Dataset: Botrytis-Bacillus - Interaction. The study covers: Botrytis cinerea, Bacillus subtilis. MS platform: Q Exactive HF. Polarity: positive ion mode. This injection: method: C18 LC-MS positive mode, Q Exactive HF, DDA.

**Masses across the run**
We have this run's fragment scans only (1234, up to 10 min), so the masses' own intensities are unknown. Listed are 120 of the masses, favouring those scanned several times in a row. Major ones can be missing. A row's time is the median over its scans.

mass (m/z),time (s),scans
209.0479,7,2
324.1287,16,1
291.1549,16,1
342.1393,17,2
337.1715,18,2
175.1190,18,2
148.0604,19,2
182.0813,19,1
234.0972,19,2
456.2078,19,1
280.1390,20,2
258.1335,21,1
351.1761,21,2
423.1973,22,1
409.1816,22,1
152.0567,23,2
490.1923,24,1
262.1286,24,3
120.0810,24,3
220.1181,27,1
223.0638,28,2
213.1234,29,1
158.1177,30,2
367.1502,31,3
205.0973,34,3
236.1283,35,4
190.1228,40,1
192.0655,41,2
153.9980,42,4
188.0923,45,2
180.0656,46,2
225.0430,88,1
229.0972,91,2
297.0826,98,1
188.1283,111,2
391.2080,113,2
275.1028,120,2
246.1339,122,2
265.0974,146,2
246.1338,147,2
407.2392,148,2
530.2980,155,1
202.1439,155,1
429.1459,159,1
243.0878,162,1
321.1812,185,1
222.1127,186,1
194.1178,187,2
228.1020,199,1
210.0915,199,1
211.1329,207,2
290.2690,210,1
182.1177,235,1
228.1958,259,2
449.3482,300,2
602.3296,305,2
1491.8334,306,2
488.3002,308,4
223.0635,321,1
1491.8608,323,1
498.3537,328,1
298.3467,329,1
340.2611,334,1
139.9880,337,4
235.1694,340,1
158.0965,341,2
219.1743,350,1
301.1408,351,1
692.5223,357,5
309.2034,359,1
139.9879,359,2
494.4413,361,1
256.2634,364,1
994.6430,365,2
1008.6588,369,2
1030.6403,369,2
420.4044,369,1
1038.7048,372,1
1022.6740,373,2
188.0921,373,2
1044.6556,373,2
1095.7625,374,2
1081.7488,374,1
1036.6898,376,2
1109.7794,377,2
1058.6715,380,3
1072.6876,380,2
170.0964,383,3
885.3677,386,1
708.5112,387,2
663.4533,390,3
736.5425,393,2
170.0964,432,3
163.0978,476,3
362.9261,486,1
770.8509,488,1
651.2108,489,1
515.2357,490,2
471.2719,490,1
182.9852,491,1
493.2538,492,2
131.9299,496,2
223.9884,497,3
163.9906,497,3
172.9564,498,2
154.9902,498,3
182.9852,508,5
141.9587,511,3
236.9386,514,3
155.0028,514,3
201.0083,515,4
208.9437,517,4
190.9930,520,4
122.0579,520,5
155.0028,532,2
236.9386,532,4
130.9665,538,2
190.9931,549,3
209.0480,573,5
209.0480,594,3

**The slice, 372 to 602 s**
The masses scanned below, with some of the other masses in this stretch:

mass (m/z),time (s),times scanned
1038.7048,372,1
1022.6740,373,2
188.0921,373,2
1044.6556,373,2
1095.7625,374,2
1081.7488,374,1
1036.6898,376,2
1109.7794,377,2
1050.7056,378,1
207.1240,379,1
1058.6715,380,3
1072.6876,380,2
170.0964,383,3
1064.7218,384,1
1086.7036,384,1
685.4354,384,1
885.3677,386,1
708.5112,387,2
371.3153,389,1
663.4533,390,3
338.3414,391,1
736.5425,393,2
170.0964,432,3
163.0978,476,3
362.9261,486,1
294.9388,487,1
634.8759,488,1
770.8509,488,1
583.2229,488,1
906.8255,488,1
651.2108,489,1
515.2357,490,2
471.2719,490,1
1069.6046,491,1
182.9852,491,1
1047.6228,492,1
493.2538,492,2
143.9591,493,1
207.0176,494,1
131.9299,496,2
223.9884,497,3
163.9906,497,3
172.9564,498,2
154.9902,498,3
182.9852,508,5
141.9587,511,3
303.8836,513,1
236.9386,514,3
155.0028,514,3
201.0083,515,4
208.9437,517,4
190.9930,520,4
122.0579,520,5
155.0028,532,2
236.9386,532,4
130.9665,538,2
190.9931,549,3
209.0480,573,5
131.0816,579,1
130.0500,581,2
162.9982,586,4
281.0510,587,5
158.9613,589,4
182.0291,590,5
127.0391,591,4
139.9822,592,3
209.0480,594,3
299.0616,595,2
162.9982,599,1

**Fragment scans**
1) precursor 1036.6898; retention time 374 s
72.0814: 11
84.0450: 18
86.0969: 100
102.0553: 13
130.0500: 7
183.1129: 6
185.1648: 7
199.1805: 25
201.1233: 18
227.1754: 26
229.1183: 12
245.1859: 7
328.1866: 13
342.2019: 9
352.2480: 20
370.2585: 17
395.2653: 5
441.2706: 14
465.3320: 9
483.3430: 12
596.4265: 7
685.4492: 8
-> Ion C53H94N7O13+, likely [M+H]+ of C53H93N7O13; structure open. Likely class: Peptidomimetics.
Peak assignments: 483.3430 C26H47N2O6+ | 370.2585 C20H36NO5+ | 352.2480 C20H34NO4+ | 328.1866 C15H26N3O5+ | 245.1859 C12H25N2O3+ | 229.1183 C10H17N2O4+ | 227.1754 C12H23N2O2+ | 201.1233 C9H17N2O3+ | 199.1805 C11H23N2O+ | 185.1648 C10H21N2O+ | 183.1129 C9H15N2O2+ | 130.0500 C5H8NO3+ | 102.0553 C4H8NO2+ | 86.0969 C5H12N+ | 84.0450 C4H6NO+ | 72.0814 C4H10N+

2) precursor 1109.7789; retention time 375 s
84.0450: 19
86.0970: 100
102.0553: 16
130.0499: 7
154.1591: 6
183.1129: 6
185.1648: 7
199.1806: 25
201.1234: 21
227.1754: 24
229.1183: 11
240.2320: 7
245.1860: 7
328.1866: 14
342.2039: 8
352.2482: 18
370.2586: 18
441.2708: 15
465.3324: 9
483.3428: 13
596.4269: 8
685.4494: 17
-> Ion C57H105N8O13+, likely [M+NH4]+ of C57H101N7O13; structure open. Likely class: Peptidomimetics.
Peak assignments: 483.3428 C26H47N2O6+ | 465.3324 C26H45N2O5+ | 370.2586 C20H36NO5+ | 352.2482 C20H34NO4+ | 328.1866 C15H26N3O5+ | 245.1860 C12H25N2O3+ | 240.2320 C15H30NO+ | 229.1183 C10H17N2O4+ | 227.1754 C12H23N2O2+ | 201.1234 C9H17N2O3+ | 199.1806 C11H23N2O+ | 185.1648 C10H21N2O+ | 183.1129 C9H15N2O2+ | 154.1591 C10H20N+ | 130.0499 C5H8NO3+ | 102.0553 C4H8NO2+ | 86.0970 C5H12N+ | 84.0450 C4H6NO+

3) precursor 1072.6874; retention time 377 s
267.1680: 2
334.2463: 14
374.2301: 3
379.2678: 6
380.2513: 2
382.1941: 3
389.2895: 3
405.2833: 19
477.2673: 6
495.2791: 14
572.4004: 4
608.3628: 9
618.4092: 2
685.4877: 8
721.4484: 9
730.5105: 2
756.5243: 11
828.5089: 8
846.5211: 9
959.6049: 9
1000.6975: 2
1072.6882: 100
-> Tentatively CC(C)CCCCCCCCCCC1CC(O)=NC(CCC(=O)O)C(O)=NC(CC(C)C)C(O)=NC(CC(C)C)C(O)=NC(CC(C)C)C(O)=NC(CC(=O)O)C(O)=NC(CC(C)C)C(O)=NC(C(C)C)C(=O)O1 or a related isomer (C54H95N7O13, [M+Na]+). Likely class: Peptidomimetics.
Peak assignments: 1072.6882 precursor | 382.1941 C13H28N5O8+ | 267.1680 C12H24N2NaO3+

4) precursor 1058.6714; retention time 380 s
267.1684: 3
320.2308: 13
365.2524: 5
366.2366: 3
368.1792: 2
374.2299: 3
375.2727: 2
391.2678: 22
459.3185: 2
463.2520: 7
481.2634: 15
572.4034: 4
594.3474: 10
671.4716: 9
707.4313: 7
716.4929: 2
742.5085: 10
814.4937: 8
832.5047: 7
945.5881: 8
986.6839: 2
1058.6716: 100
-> Elutes with scan 1, and together they fit one molecule, C53H93N7O13, as [M+H]+ there and [M+Na]+ here. The ion is then C53H93N7NaO13+.
Chance of each structure for C53H93N7O13 [M+Na]+: Surfactin C, CC(C)CCCCCCCCCC1CC(O)=NC(CCC(=O)O)C(O)=NC(CC(C)C)C(O)=NC(CC(C)C)C(O)=NC(C(C)C)C(O)=NC(CC(=O)O)C(O)=NC(CC(C)C)C(O)=NC(CC(C)C)C(=O)O1, p=0.18 | CC(C)CCCCCCCCCCC1OC(=O)C(CC(C)C)NC(=O)C(CC(C)C)NC(=O)C(CC(=O)O)NC(=O)C(C(C)C)NC(=O)C(CC(C)C)NC(=O)C(CC(C)C)NC(=O)C(CCC(=O)O)NC1=O, p=0.10 | CCCCCCCCCCCCC1CC(=O)NC(CCC(=O)O)C(=O)NC(CC(C)C)C(=O)NC(CC(C)C)C(=O)NC(C(C)C)C(=O)NC(CC(=O)O)C(=O)NC(CC(C)C)C(=O)NC(CC(C)C)C(=O)O1, p=0.07 | CCC(C)CCCCCCCCC1CC(O)=NC(CCC(=O)O)C(O)=NC(CC(C)C)C(O)=NC(CC(C)C)C(O)=NC(C(C)C)C(O)=NC(CC(=O)O)C(O)=NC(CC(C)C)C(O)=NC(CC(C)C)C(=O)O1, p=0.06 | CCC(C)CCCCCCCCC1CC(=O)NC(CCC(=O)O)C(=O)NC(CC(C)C)C(=O)NC(CC(C)C)C(=O)NC(C(C)C)C(=O)NC(CC(=O)O)C(=O)NC(CC(C)C)C(=O)NC(C(C)CC)C(=O)O1, p=0.05 | something else, p=0.54
Peak assignments: 1058.6716 precursor | 945.5881 C47H82N6NaO12+ | 267.1684 C12H24N2NaO3+

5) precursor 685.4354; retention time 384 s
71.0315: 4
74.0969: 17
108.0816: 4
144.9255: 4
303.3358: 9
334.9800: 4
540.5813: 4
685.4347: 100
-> Ion formula C42H63NaO4P+; adduct and structure open. Another ion of the same compound would help confirm this.

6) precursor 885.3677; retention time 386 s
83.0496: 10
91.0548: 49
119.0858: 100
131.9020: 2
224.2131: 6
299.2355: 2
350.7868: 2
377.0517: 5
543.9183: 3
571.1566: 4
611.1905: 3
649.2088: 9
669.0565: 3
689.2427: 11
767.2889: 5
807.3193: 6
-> Small ions: 119.0858 C9H11+, 91.0548 C7H7+, 83.0496 C5H7O+.

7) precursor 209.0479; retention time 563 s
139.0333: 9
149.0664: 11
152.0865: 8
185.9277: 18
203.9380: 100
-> Likely inorganic or metal-containing ion. This scan alone may not settle the call.

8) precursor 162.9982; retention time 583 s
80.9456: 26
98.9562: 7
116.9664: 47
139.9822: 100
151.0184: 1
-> Likely inorganic or metal-containing ion.

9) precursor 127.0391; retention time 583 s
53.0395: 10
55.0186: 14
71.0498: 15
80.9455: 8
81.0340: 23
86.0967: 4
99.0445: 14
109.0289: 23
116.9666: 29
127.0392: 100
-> Mass differences fit H2O to 109.0289, CO to 99.0445, CH2O2 to 81.0340, C2H2O3 to 53.0395. Small ions: 109.0289 C6H5O2+, 99.0445 C5H7O2+, 81.0340 C5H5O+, 71.0498 C4H7O+.

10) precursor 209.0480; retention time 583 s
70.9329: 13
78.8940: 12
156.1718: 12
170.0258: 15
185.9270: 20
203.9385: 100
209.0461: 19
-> Likely inorganic or metal-containing ion. This scan alone may not settle the call.

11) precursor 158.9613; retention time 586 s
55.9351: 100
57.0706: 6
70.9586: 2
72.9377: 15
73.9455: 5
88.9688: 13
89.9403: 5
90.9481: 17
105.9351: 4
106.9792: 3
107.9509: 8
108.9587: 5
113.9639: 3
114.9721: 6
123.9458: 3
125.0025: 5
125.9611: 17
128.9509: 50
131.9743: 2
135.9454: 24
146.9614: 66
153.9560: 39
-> Likely salt cluster ion.

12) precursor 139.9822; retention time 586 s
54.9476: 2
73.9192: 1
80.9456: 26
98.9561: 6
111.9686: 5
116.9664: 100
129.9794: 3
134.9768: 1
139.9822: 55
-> Likely inorganic or metal-containing ion.

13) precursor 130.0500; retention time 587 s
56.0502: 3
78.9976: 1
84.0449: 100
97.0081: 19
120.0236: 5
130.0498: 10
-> Ion C5H8NO3+, likely [M+H]+ of C5H7NO3; structure open.
Chance of each structure for C5H7NO3 [M+H]+: Pyroglutamic acid, O=C1CCC(C(=O)O)N1, p=0.27 | 4-Oxoproline, O=C1CNC(C(=O)O)C1, p=0.03 | something else, p=0.70
Peak assignments: 130.0498 precursor | 84.0449 C4H6NO+ (CH2O2 lost)

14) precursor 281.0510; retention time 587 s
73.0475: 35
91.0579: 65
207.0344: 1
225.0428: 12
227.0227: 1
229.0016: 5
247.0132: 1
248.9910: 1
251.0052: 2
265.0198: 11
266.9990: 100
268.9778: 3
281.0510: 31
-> Likely siloxane background ion.

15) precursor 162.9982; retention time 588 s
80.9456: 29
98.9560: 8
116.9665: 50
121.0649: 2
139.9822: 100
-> Likely inorganic or metal-containing ion.

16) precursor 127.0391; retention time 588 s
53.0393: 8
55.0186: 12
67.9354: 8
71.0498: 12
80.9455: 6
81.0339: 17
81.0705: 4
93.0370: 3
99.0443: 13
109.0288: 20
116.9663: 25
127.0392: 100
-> Ion formula C6H7O3+; adduct and structure open.
Peak assignments: 127.0392 precursor | 109.0288 C6H5O2+ (H2O lost) | 99.0443 C5H7O2+ (CO lost) | 81.0339 C5H5O+ (CH2O2 lost) | 71.0498 C4H7O+ (C2O2 lost) | 55.0186 C3H3O+ (C3H4O2 lost) | 53.0393 C4H5+ (C2H2O3 lost)

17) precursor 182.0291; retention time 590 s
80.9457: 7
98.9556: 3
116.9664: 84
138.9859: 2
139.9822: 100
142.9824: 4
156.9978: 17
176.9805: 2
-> Likely inorganic or metal-containing ion.

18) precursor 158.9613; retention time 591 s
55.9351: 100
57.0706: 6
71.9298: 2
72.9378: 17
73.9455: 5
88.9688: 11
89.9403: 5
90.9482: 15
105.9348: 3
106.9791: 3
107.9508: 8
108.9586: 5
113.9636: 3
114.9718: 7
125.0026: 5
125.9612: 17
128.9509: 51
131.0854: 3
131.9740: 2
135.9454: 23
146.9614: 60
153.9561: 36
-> Likely salt cluster ion.

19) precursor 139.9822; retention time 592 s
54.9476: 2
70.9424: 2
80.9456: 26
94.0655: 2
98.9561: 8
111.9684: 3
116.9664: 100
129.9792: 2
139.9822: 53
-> Likely inorganic or metal-containing ion.

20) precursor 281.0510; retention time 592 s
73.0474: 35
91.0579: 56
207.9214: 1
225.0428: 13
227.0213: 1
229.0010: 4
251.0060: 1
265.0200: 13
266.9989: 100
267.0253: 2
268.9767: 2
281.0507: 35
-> Likely siloxane background ion.

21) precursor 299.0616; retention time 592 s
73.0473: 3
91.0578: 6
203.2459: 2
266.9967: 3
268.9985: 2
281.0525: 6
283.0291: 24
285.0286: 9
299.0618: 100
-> Likely metal adduct ion.

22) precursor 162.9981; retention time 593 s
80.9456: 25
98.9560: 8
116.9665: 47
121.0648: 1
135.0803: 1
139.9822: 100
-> Likely inorganic or metal-containing ion.

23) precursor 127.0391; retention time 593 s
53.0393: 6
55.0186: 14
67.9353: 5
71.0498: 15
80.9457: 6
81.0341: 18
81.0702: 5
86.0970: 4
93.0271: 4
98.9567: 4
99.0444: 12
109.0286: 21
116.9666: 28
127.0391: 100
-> Mass differences fit H2O to 109.0286, CO to 99.0444, CH2O2 to 81.0341, C2H2O3 to 53.0393. Small ions: 109.0286 C6H5O2+, 99.0444 C5H7O2+, 81.0341 C5H5O+, 71.0498 C4H7O+.

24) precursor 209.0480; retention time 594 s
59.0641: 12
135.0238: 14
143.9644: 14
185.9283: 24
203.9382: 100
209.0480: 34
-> Likely inorganic or metal-containing ion. This scan alone may not settle the call.

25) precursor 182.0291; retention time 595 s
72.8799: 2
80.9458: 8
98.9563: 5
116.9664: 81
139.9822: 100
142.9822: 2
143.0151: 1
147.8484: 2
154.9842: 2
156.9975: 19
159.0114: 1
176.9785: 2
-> Likely inorganic or metal-containing ion.

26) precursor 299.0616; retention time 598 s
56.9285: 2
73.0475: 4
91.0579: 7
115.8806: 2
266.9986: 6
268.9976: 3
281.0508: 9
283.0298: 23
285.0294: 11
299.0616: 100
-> Likely metal adduct ion.

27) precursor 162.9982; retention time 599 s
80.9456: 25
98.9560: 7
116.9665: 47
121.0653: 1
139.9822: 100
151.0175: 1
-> Likely inorganic or metal-containing ion.

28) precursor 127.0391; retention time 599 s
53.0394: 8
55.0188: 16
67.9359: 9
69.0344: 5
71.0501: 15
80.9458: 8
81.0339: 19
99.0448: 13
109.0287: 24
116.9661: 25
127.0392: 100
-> Ion formula C6H7O3+; adduct and structure open. Likely class: Pyrans. This scan alone may not settle the call.
Peak assignments: 127.0392 precursor | 109.0287 C6H5O2+ (H2O lost) | 99.0448 C5H7O2+ (CO lost) | 81.0339 C5H5O+ (CH2O2 lost) | 71.0501 C4H7O+ (C2O2 lost) | 69.0344 C4H5O+ (C2H2O2 lost) | 55.0188 C3H3O+ (C3H4O2 lost) | 53.0394 C4H5+ (C2H2O3 lost)

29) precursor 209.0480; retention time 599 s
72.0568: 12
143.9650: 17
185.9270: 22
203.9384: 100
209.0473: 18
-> Likely inorganic or metal-containing ion. This scan alone may not settle the call.

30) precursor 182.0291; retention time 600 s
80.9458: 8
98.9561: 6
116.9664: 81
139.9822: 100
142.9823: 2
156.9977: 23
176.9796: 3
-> Likely inorganic or metal-containing ion.

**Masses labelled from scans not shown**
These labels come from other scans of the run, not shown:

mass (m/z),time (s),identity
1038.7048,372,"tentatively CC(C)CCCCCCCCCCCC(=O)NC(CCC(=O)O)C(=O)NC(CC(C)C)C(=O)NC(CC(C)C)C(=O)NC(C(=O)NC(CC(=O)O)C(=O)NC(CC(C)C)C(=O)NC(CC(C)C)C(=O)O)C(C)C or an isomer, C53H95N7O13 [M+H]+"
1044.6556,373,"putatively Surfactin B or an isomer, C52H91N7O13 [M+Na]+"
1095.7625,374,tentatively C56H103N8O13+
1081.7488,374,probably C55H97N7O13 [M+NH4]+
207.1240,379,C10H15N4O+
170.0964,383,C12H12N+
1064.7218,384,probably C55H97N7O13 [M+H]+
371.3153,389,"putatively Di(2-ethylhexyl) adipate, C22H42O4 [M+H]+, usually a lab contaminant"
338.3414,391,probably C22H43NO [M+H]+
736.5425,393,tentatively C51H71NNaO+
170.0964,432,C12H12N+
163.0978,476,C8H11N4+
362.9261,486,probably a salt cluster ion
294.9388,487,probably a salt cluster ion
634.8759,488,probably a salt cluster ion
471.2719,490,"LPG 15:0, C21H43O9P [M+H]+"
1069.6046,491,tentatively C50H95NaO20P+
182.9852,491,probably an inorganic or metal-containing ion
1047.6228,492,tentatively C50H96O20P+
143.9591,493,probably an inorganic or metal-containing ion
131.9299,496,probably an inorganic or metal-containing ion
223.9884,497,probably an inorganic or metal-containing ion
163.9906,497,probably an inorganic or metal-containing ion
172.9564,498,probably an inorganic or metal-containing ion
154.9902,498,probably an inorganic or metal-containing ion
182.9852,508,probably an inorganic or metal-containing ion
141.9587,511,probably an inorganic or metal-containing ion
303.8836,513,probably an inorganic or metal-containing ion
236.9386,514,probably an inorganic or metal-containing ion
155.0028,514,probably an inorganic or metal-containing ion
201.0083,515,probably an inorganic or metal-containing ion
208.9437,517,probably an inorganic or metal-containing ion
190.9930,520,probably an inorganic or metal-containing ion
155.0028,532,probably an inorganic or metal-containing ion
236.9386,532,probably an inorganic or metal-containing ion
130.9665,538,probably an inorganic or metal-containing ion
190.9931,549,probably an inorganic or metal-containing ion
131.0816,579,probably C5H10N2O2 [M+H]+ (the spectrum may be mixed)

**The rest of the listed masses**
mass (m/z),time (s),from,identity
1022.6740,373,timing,probably [M+H]+ of the molecule that gives 1044.6556 (putatively Surfactin B or an isomer)
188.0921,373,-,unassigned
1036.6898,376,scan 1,probably C53H93N7O13 [M+H]+
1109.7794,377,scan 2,probably C57H101N7O13 [M+NH4]+
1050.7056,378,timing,probably [M+H]+ of the molecule that gives 1072.6876 (C54H95N7O13)
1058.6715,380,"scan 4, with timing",probably [M+Na]+ of the molecule that gives 1036.6898 (C53H93N7O13)
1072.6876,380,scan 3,"tentatively CC(C)CCCCCCCCCCC1CC(O)=NC(CCC(=O)O)C(O)=NC(CC(C)C)C(O)=NC(CC(C)C)C(O)=NC(CC(C)C)C(O)=NC(CC(=O)O)C(O)=NC(CC(C)C)C(O)=NC(C(C)C)C(=O)O1 or an isomer, C54H95N7O13 [M+Na]+"
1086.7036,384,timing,probably [M+Na]+ of the molecule that gives 1064.7218 (C55H97N7O13)
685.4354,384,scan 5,probably C42H63NaO4P+
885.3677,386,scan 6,unassigned
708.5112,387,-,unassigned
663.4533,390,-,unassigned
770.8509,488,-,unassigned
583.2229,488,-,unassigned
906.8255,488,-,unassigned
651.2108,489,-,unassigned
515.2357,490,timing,probably [M+2Na-H]+ of the molecule that gives 471.2719 (LPG 15:0)
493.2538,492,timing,probably [M+Na]+ of the molecule that gives 471.2719 (LPG 15:0)
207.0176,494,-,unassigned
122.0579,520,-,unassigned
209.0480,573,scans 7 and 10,probably an inorganic or metal-containing ion
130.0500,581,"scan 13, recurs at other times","probably C5H7NO3 [M+H]+ (perhaps background, or a peak's tail)"
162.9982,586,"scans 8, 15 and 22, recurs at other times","probably an inorganic or metal-containing ion (perhaps background, or a peak's tail)"
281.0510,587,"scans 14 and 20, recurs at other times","probably a siloxane background ion (perhaps background, or a peak's tail)"
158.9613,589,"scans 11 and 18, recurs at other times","probably a salt cluster ion (perhaps background, or a peak's tail)"
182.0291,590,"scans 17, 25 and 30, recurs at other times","probably an inorganic or metal-containing ion (perhaps background, or a peak's tail)"
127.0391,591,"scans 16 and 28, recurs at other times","C6H7O3+ (perhaps background, or a peak's tail)"
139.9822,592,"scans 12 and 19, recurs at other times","probably an inorganic or metal-containing ion (perhaps background, or a peak's tail)"
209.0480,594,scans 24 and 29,probably an inorganic or metal-containing ion
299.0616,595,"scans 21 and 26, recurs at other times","probably a metal adduct ion (perhaps background, or a peak's tail)"
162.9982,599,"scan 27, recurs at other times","probably an inorganic or metal-containing ion (perhaps background, or a peak's tail)"

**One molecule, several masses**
- At 373 s, 2 masses probably come from one molecule, putatively Surfactin B or an isomer (C52H91N7O13): 1044.6556 [M+Na]+ and 1022.6740 [M+H]+.
- At 376 s, 2 masses probably come from one molecule, C53H93N7O13: 1036.6898 [M+H]+ and 1058.6715 [M+Na]+.
- At 380 s, 2 masses probably come from one molecule, tentatively CC(C)CCCCCCCCCCC1CC(O)=NC(CCC(=O)O)C(O)=NC(CC(C)C)C(O)=NC(CC(C)C)C(O)=NC(CC(C)C)C(O)=NC(CC(=O)O)C(O)=NC(CC(C)C)C(O)=NC(C(C)C)C(=O)O1 or an isomer (C54H95N7O13): 1072.6876 [M+Na]+ and 1050.7056 [M+H]+.
- At 384 s, 2 masses probably come from one molecule, C55H97N7O13: 1064.7218 [M+H]+ and 1086.7036 [M+Na]+.
- At 490 s, 3 masses probably come from one molecule, LPG 15:0 (C21H43O9P): 471.2719 [M+H]+, 493.2538 [M+Na]+ and 515.2357 [M+2Na-H]+.